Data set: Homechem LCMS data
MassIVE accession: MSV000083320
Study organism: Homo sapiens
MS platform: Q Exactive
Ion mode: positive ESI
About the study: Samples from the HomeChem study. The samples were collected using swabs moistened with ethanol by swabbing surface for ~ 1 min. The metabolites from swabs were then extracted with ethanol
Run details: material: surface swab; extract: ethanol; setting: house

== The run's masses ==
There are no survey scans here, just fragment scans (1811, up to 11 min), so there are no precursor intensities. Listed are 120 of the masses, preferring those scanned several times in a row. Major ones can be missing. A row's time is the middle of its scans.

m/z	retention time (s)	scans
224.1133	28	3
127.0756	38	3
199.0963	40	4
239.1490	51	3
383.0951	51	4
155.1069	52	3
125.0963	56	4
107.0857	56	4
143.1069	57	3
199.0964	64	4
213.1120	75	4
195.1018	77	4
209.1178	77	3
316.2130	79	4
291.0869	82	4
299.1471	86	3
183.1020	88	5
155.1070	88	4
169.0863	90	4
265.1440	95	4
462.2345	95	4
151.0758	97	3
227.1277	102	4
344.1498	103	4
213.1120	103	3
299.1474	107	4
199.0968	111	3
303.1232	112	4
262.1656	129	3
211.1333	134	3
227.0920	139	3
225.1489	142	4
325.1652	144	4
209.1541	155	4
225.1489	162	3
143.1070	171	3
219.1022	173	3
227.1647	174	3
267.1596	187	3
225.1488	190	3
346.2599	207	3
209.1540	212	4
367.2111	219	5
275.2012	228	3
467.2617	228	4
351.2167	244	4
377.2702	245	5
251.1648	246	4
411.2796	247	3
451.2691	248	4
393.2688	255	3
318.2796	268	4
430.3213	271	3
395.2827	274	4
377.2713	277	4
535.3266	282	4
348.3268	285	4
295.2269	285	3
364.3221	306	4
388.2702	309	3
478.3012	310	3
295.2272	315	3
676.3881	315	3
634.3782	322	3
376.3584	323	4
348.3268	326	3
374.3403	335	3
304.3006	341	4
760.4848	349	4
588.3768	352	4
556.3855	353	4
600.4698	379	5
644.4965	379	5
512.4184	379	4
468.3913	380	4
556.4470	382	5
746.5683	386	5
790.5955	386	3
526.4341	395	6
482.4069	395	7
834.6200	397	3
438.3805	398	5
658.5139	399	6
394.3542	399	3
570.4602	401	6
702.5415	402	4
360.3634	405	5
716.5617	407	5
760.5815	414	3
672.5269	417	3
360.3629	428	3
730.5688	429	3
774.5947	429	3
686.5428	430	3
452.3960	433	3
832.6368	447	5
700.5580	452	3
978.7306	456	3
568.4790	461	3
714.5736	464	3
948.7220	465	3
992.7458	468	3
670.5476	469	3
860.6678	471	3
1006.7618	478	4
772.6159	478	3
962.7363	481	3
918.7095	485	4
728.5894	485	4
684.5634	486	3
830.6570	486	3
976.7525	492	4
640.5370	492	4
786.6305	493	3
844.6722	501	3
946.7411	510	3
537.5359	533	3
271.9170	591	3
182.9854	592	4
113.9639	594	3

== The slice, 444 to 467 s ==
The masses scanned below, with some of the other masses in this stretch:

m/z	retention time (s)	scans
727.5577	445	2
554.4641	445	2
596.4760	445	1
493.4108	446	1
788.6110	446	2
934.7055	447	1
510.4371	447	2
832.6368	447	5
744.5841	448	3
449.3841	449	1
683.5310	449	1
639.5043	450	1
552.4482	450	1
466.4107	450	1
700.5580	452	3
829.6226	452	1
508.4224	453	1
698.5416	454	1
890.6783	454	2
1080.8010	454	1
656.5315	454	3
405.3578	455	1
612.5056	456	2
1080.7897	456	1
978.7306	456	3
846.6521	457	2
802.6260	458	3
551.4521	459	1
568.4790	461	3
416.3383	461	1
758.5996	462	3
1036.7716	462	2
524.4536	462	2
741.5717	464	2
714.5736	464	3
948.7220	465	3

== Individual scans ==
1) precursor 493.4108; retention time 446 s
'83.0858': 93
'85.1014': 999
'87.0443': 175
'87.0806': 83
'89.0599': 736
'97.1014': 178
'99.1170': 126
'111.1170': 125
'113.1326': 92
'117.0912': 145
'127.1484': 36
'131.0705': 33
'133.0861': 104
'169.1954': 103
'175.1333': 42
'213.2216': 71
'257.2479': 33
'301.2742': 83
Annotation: [M+H]+ of C27H56O7; a weak lead is CCCCCCCCCCCCCCCOCCOCCOCCOCCOCCOCCO or something close to it. Likely class: Organooxygen compounds.
Fragment ions:
  83.0858 C6H11+
  85.1014 C6H13+
  87.0443 C4H7O2+
  87.0806 C5H11O+
  97.1014 C7H13+
  99.1170 C7H15+
  111.1170 C8H15+
  113.1326 C8H17+
  117.0912 C6H13O2+
  169.1954 C12H25+
  175.1333 C9H19O3+
  213.2216 C14H29O+
  301.2742 C18H37O3+

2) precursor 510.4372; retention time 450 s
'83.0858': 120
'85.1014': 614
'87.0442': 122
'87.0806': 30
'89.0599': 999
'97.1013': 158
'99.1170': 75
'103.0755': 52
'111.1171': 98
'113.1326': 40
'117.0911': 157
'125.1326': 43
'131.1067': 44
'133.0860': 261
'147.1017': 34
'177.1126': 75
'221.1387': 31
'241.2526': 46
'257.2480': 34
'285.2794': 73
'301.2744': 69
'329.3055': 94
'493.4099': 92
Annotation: Appears at about the same time as scan 1, and together they fit one molecule, C27H56O7, as [M+H]+ there and [M+NH4]+ here. [M+NH4]+ of C27H56O7; a weak lead is CCCCCCCCCCCCCCCOCCOCCOCCOCCOCCOCCO or something close to it. Likely class: Organooxygen compounds.
Fragment ions:
  83.0858 C6H11+
  85.1014 C6H13+
  87.0442 C4H7O2+
  97.1013 C7H13+
  99.1170 C7H15+
  103.0755 C5H11O2+
  111.1171 C8H15+
  113.1326 C8H17+
  117.0911 C6H13O2+
  125.1326 C9H17+
  131.1067 C7H15O2+
  241.2526 C16H33O+
  493.4099 C27H57O7+ (NH3 lost)

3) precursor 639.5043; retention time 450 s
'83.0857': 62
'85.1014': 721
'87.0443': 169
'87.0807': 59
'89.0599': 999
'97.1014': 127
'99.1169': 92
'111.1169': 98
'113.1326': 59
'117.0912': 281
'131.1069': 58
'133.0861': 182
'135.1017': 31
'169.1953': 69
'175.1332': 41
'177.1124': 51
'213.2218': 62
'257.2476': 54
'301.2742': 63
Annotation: [M+H]+ of C34H70O10; a weak lead is CCCCCCCCCCCCCCCCOCCOCCOCCOCCOCCOCCOCCOCCOCCO or something close to it. Likely class: Organooxygen compounds.
Fragment ions:
  83.0857 C6H11+
  85.1014 C6H13+
  87.0443 C4H7O2+
  87.0807 C5H11O+
  97.1014 C7H13+
  99.1169 C7H15+
  111.1169 C8H15+
  113.1326 C8H17+
  117.0912 C6H13O2+
  131.1069 C7H15O2+
  169.1953 C12H25+
  175.1332 C9H19O3+
  213.2218 C14H29O+
  257.2476 C16H33O2+
  301.2742 C18H37O3+

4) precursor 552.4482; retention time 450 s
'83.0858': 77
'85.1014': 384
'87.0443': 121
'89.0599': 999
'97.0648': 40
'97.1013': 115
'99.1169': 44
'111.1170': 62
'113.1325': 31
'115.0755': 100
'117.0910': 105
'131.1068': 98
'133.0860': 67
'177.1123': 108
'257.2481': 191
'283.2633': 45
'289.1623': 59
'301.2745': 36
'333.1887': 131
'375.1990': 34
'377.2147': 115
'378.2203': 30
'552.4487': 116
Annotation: [M+NH4]+ of C29H58O8; a weak lead is C=CCOCCOCCOCCOCCOCCOCCOCCOCCCCCCCCCCCC or something close to it.
Ranked candidates for C29H58O8 [M+NH4]+:
  C=CCOCCOCCOCCOCCOCCOCCOCCOCCCCCCCCCCCC 0.44
  none of these 0.56
Fragment ions:
  83.0858 C6H11+
  85.1014 C6H13+
  87.0443 C4H7O2+
  97.0648 C6H9O+
  97.1013 C7H13+
  99.1169 C7H15+
  111.1170 C8H15+
  115.0755 C6H11O2+
  117.0910 C6H13O2+
  131.1068 C7H15O2+
  257.2481 C16H33O2+
  283.2633 C18H35O2+
  552.4487 precursor

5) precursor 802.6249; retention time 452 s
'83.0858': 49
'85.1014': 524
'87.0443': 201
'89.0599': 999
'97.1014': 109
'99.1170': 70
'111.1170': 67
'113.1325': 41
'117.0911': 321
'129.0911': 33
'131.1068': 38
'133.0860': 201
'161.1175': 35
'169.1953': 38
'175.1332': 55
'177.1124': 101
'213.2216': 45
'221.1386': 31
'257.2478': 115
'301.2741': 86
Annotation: [M+NH4]+ of C41H84O13; a weak lead is CCCCCCCCCCCCCCCCCOCCOCCOCCOCCOCCOCCOCCOCCOCCOCCOCCOCCO or something close to it.
Fragment ions:
  83.0858 C6H11+
  85.1014 C6H13+
  87.0443 C4H7O2+
  89.0599 C4H9O2+
  97.1014 C7H13+
  99.1170 C7H15+
  111.1170 C8H15+
  113.1325 C8H17+
  117.0911 C6H13O2+
  133.0860 C6H13O3+
  175.1332 C9H19O3+
  177.1124 C8H17O4+
  213.2216 C14H29O+
  257.2478 C16H33O2+
  301.2741 C18H37O3+

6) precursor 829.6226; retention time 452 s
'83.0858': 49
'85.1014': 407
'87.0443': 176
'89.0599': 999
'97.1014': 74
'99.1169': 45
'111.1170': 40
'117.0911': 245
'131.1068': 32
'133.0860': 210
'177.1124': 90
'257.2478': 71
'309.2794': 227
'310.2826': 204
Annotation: Best ion formula, uncertain: C43H89O14+. Another ion of the same compound would help confirm this.
Fragment ions:
  83.0858 C6H11+
  85.1014 C6H13+
  87.0443 C4H7O2+
  89.0599 C4H9O2+
  97.1014 C7H13+
  99.1169 C7H15+
  111.1170 C8H15+
  117.0911 C6H13O2+
  133.0860 C6H13O3+
  177.1124 C8H17O4+
  257.2478 C16H33O2+
  309.2794 C20H37O2+

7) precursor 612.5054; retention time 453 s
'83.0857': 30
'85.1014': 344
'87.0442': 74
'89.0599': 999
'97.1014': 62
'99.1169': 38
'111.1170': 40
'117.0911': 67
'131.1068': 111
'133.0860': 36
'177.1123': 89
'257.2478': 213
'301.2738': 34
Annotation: [M+NH4]+ of C32H66O9; a weak lead is CCCCCCCCCCCCCCCCOCCOCCOCCOCCOCCOCCOCCOCCO or something close to it. Likely class: Organooxygen compounds.
Fragment ions:
  85.1014 C6H13+
  87.0442 C4H7O2+
  97.1014 C7H13+
  117.0911 C6H13O2+
  131.1068 C7H15O2+
  257.2478 C16H33O2+

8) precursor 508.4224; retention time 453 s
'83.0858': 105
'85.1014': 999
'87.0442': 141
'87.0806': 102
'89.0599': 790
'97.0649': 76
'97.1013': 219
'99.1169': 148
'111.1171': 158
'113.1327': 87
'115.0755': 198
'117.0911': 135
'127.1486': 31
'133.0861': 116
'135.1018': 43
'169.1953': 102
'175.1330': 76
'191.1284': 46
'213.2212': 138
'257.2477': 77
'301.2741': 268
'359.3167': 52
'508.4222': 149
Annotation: Tentative formulas, best first: C27H58NO7+, score 0.80. The first would be C27H54O7 as [M+NH4]+. Under C27H58NO7+: assigned ions: 359.3167 C21H43O4+, 301.2741 C18H37O3+, 257.2477 C16H33O2+, 213.2212 C14H29O+, 191.1284 C9H19O4+, 175.1330 C9H19O3+, 169.1953 C12H25+, 135.1018 C6H15O3+, 117.0911 C6H13O2+, 115.0755 C6H11O2+, 113.1327 C8H17+, 111.1171 C8H15+, 99.1169 C7H15+, 97.1013 C7H13+, 97.0649 C6H9O+, 87.0806 C5H11O+, 87.0442 C4H7O2+, 85.1014 C6H13+, 83.0858 C6H11+. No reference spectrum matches.

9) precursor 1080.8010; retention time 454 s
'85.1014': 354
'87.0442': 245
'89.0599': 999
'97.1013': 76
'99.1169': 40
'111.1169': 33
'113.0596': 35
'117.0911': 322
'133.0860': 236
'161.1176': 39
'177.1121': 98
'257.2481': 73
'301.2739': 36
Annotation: [M+NH4]+ of C54H110O19; a weak lead is CCCCCCCCCCCCCCCCCCOCCOCCOCCOCCOCCOCCOCCOCCOCCOCCOCCOCCOCCOCCOCCOCCOCCOCCO or something close to it. Likely class: Organooxygen compounds.
Ranked candidates for C54H110O19 [M+NH4]+:
  CCCCCCCCCCCCCCCCCCOCCOCCOCCOCCOCCOCCOCCOCCOCCOCCOCCOCCOCCOCCOCCOCCOCCOCCO 0.29
  none of these 0.71
Fragment ions:
  85.1014 C6H13+
  87.0442 C4H7O2+
  89.0599 C4H9O2+
  97.1013 C7H13+
  117.0911 C6H13O2+
  133.0860 C6H13O3+
  177.1121 C8H17O4+
  257.2481 C16H33O2+

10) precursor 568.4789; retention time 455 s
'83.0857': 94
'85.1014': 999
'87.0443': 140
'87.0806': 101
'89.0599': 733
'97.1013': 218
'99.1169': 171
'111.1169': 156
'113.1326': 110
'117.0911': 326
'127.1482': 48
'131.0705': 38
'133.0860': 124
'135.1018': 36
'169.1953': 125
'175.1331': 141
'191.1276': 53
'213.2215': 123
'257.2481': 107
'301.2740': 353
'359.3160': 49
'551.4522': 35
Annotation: [M+NH4]+ of C30H62O8; a weak lead is CCCCCCCCCCCCOCC(C)OCC(C)OCC(C)OCC(C)OCCOCCOCCO or something close to it. Likely class: Organooxygen compounds.
Fragment ions:
  83.0857 C6H11+
  85.1014 C6H13+
  87.0443 C4H7O2+
  87.0806 C5H11O+
  97.1013 C7H13+
  99.1169 C7H15+
  111.1169 C8H15+
  113.1326 C8H17+
  117.0911 C6H13O2+
  127.1482 C9H19+
  169.1953 C12H25+
  175.1331 C9H19O3+
  191.1276 C9H19O4+
  213.2215 C14H29O+
  257.2481 C16H33O2+
  301.2740 C18H37O3+

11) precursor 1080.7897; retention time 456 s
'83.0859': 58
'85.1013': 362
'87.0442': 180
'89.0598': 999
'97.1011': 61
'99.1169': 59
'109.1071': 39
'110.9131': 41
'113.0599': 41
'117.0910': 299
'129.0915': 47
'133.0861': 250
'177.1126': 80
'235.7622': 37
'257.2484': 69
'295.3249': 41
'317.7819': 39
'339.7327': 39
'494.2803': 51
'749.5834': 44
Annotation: By mass alone: 133.0861 C6H13O3+, 117.0910 C6H13O2+, 99.1169 C7H15+, 97.1011 C7H13+, 89.0598 C4H9O2+, 87.0442 C4H7O2+, 85.1013 C6H13+, 83.0859 C6H11+. Formula: undetermined. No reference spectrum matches.

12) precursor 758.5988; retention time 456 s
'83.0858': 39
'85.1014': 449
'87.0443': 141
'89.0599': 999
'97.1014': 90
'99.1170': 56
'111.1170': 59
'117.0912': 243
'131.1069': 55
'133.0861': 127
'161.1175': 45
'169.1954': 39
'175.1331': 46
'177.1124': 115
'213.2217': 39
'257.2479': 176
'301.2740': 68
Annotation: [M+NH4]+ of C39H80O12; a weak lead is CCCCCCCCCCCCCCCCCOCCOCCOCCOCCOCCOCCOCCOCCOCCOCCOCCO or something close to it. Likely class: Organooxygen compounds.
Fragment ions:
  85.1014 C6H13+
  87.0443 C4H7O2+
  89.0599 C4H9O2+
  97.1014 C7H13+
  99.1170 C7H15+
  111.1170 C8H15+
  117.0912 C6H13O2+
  131.1069 C7H15O2+
  133.0861 C6H13O3+
  161.1175 C8H17O3+
  175.1331 C9H19O3+
  177.1124 C8H17O4+
  257.2479 C16H33O2+
  301.2740 C18H37O3+

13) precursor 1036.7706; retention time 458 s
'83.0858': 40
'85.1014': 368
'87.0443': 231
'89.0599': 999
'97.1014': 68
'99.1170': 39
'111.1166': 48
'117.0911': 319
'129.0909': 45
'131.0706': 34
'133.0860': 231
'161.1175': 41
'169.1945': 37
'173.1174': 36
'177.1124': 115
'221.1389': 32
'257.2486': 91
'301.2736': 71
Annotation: Ion C52H110NO18+, likely [M+NH4]+ of C52H106O18; structure open.
Ranked candidates for C52H106O18 [M+NH4]+:
  CCCCCCCCCCCCCCCCCCOCCOCCOCCOCCOCCOCCOCCOCCOCCOCCOCCOCCOCCOCCOCCOCCOCCO 0.48
  none of these 0.52
Fragment ions:
  85.1014 C6H13+
  87.0443 C4H7O2+
  89.0599 C4H9O2+
  97.1014 C7H13+
  111.1166 C8H15+
  117.0911 C6H13O2+
  129.0909 C7H13O2+
  133.0860 C6H13O3+
  161.1175 C8H17O3+
  177.1124 C8H17O4+
  257.2486 C16H33O2+
  301.2736 C18H37O3+

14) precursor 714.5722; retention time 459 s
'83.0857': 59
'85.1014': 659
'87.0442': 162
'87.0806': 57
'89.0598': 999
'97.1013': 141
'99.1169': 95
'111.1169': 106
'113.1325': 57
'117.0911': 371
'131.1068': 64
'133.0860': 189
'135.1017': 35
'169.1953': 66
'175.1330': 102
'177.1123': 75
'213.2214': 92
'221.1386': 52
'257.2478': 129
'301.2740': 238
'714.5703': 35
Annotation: [M+NH4]+ of C37H76O11; a weak lead is CCCCCCCCCCCCCCCCCOCCOCCOCCOCCOCCOCCOCCOCCOCCOCCO or something close to it.
Fragment ions:
  83.0857 C6H11+
  85.1014 C6H13+
  87.0442 C4H7O2+
  87.0806 C5H11O+
  97.1013 C7H13+
  99.1169 C7H15+
  111.1169 C8H15+
  113.1325 C8H17+
  117.0911 C6H13O2+
  131.1068 C7H15O2+
  169.1953 C12H25+
  175.1330 C9H19O3+
  213.2214 C14H29O+
  257.2478 C16H33O2+
  301.2740 C18H37O3+
  714.5703 precursor

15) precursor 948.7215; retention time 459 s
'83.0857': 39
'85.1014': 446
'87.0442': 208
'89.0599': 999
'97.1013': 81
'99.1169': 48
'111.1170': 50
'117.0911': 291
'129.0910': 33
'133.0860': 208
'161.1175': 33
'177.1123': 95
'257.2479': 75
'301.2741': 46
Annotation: Ion C48H102NO16+, likely [M+NH4]+ of C48H98O16; structure open.
Ranked candidates for C48H98O16 [M+NH4]+:
  CCCCCCCCCCCCCCCCCCOCCOCCOCCOCCOCCOCCOCCOCCOCCOCCOCCOCCOCCOCCOCCO 0.48
  none of these 0.52
Fragment ions:
  85.1014 C6H13+
  87.0442 C4H7O2+
  89.0599 C4H9O2+
  97.1013 C7H13+
  99.1169 C7H15+
  111.1170 C8H15+
  117.0911 C6H13O2+
  133.0860 C6H13O3+
  177.1123 C8H17O4+
  257.2479 C16H33O2+
  301.2741 C18H37O3+

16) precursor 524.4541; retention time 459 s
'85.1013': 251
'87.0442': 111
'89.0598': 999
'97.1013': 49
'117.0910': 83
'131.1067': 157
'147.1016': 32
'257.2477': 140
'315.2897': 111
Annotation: [M+NH4]+ of C28H58O7; a weak lead is CCCCCCCCCCCCOCC(C)OCC(C)OCC(C)OCC(C)OCCOCCO or something close to it. Likely class: Organooxygen compounds.
Fragment ions:
  85.1013 C6H13+
  87.0442 C4H7O2+
  97.1013 C7H13+
  117.0910 C6H13O2+
  131.1067 C7H15O2+
  257.2477 C16H33O2+

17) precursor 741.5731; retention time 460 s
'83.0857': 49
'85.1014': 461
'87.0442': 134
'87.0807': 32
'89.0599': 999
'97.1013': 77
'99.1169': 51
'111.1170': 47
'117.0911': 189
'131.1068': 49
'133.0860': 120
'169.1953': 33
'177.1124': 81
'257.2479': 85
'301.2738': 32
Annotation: Comes out with scan 12, and the two masses fit one molecule, C39H80O12, as [M+NH4]+ there and [M+H]+ here. The ion is then C39H81O12+.
Ranked candidates for C39H80O12 [M+H]+:
  CCCCCCCCCCCCOCCOCCOCCOCCOCCOCCOCCOCCOCCOCCOCCOCC(C)CC 0.15
  CCCCCCCCCCCCOCCOCCOCCOCCOCCOCCOCCOCCOCCOCCOCCOCCCCC 0.12
  CCCCCCCCCCCCOCC(C)OCC(C)OCC(C)OCC(C)OCC(C)OCCOCCOCCOCCOCCOCCO 0.05
  none of these 0.68
Fragment ions:
  83.0857 C6H11+
  85.1014 C6H13+
  87.0442 C4H7O2+
  89.0599 C4H9O2+
  97.1013 C7H13+
  99.1169 C7H15+
  111.1170 C8H15+
  117.0911 C6H13O2+
  131.1068 C7H15O2+
  133.0860 C6H13O3+
  177.1124 C8H17O4+
  257.2479 C16H33O2+

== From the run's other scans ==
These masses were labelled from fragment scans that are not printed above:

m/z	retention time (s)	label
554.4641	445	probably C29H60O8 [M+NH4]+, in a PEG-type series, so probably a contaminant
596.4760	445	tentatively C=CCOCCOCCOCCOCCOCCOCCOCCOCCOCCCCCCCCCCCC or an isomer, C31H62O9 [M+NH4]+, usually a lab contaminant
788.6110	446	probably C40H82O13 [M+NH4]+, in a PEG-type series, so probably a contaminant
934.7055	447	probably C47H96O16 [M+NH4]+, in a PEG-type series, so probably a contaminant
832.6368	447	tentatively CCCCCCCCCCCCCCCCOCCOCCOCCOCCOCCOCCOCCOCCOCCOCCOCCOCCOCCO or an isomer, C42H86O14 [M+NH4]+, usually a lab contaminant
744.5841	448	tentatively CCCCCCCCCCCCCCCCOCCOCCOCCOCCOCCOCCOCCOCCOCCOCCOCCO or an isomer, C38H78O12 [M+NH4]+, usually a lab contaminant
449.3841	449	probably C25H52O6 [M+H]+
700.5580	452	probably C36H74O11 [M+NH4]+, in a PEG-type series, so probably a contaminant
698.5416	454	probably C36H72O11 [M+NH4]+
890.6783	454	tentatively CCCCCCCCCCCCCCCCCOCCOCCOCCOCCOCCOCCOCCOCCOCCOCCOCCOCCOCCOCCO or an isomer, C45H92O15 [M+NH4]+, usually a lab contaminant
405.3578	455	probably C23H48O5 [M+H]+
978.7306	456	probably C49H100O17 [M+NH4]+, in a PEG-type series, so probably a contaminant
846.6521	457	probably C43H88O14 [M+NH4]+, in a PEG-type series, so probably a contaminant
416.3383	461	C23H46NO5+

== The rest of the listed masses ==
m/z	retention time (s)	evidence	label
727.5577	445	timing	probably [M+H]+ of the molecule that gives 744.5841 (C38H78O12), usually a lab contaminant
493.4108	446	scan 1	tentatively CCCCCCCCCCCCCCCOCCOCCOCCOCCOCCOCCO or an isomer, C27H56O7 [M+H]+, usually a lab contaminant
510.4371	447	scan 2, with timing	probably [M+NH4]+ of the molecule that gives 493.4108 (tentatively CCCCCCCCCCCCCCCOCCOCCOCCOCCOCCOCCO or an isomer), usually a lab contaminant
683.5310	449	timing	probably [M+H]+ of the molecule that gives 700.5580 (C36H74O11), in a PEG-type series, so probably a contaminant
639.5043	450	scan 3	tentatively CCCCCCCCCCCCCCCCOCCOCCOCCOCCOCCOCCOCCOCCOCCO or an isomer, C34H70O10 [M+H]+, usually a lab contaminant
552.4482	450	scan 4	tentatively C=CCOCCOCCOCCOCCOCCOCCOCCOCCCCCCCCCCCC or an isomer, C29H58O8 [M+NH4]+, usually a lab contaminant
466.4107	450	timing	probably [M+NH4]+ of the molecule that gives 449.3841 (C25H52O6)
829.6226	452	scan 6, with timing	probably [M+H]+ of the molecule that gives 846.6521 (C43H88O14), in a PEG-type series, so probably a contaminant
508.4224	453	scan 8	not assigned
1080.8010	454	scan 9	tentatively CCCCCCCCCCCCCCCCCCOCCOCCOCCOCCOCCOCCOCCOCCOCCOCCOCCOCCOCCOCCOCCOCCOCCOCCO or an isomer, C54H110O19 [M+NH4]+, usually a lab contaminant
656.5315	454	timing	probably [M+NH4]+ of the molecule that gives 639.5043 (tentatively CCCCCCCCCCCCCCCCOCCOCCOCCOCCOCCOCCOCCOCCOCCO or an isomer), usually a lab contaminant
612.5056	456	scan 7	tentatively CCCCCCCCCCCCCCCCOCCOCCOCCOCCOCCOCCOCCOCCO or an isomer, C32H66O9 [M+NH4]+, usually a lab contaminant
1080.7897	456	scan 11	not assigned
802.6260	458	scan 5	tentatively CCCCCCCCCCCCCCCCCOCCOCCOCCOCCOCCOCCOCCOCCOCCOCCOCCOCCO or an isomer, C41H84O13 [M+NH4]+, usually a lab contaminant
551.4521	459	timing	probably [M+H]+ of the molecule that gives 568.4790 (C30H62O8), usually a lab contaminant
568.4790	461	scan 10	tentatively CCCCCCCCCCCCOCC(C)OCC(C)OCC(C)OCC(C)OCCOCCOCCO or an isomer, C30H62O8 [M+NH4]+, usually a lab contaminant
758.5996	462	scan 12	tentatively CCCCCCCCCCCCCCCCCOCCOCCOCCOCCOCCOCCOCCOCCOCCOCCOCCO or an isomer, C39H80O12 [M+NH4]+, usually a lab contaminant
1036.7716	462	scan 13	probably C52H106O18 [M+NH4]+, in a PEG-type series, so probably a contaminant
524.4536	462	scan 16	tentatively CCCCCCCCCCCCOCC(C)OCC(C)OCC(C)OCC(C)OCCOCCO or an isomer, C28H58O7 [M+NH4]+, usually a lab contaminant
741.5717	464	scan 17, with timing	probably [M+H]+ of the molecule that gives 758.5996 (C39H80O12), usually a lab contaminant
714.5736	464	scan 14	tentatively CCCCCCCCCCCCCCCCCOCCOCCOCCOCCOCCOCCOCCOCCOCCOCCO or an isomer, C37H76O11 [M+NH4]+, usually a lab contaminant
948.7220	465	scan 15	probably C48H98O16 [M+NH4]+, in a PEG-type series, so probably a contaminant

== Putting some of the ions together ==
- At 446 s, 2 masses probably come from one molecule, tentatively CCCCCCCCCCCCCCCOCCOCCOCCOCCOCCOCCO or an isomer (C27H56O7), usually a lab contaminant: 493.4108 [M+H]+ and 510.4371 [M+NH4]+.
- At 448 s, 2 masses probably come from one molecule, tentatively CCCCCCCCCCCCCCCCOCCOCCOCCOCCOCCOCCOCCOCCOCCOCCOCCO or an isomer (C38H78O12), usually a lab contaminant: 744.5841 [M+NH4]+ and 727.5577 [M+H]+.
- At 449 s, 2 masses probably come from one molecule, C25H52O6: 449.3841 [M+H]+ and 466.4107 [M+NH4]+.
- At 450 s, 2 masses probably come from one molecule, tentatively CCCCCCCCCCCCCCCCOCCOCCOCCOCCOCCOCCOCCOCCOCCO or an isomer (C34H70O10), usually a lab contaminant: 639.5043 [M+H]+ and 656.5315 [M+NH4]+.
- At 452 s, 2 masses probably come from one molecule, C36H74O11, in a PEG-type series, so probably a contaminant: 700.5580 [M+NH4]+ and 683.5310 [M+H]+.
- At 457 s, 2 masses probably come from one molecule, C43H88O14, in a PEG-type series, so probably a contaminant: 846.6521 [M+NH4]+ and 829.6226 [M+H]+.
- At 461 s, 2 masses probably come from one molecule, tentatively CCCCCCCCCCCCOCC(C)OCC(C)OCC(C)OCC(C)OCCOCCOCCO or an isomer (C30H62O8), usually a lab contaminant: 568.4790 [M+NH4]+ and 551.4521 [M+H]+.
- At 462 s, 2 masses probably come from one molecule, tentatively CCCCCCCCCCCCCCCCCOCCOCCOCCOCCOCCOCCOCCOCCOCCOCCOCCO or an isomer (C39H80O12), usually a lab contaminant: 758.5996 [M+NH4]+ and 741.5717 [M+H]+.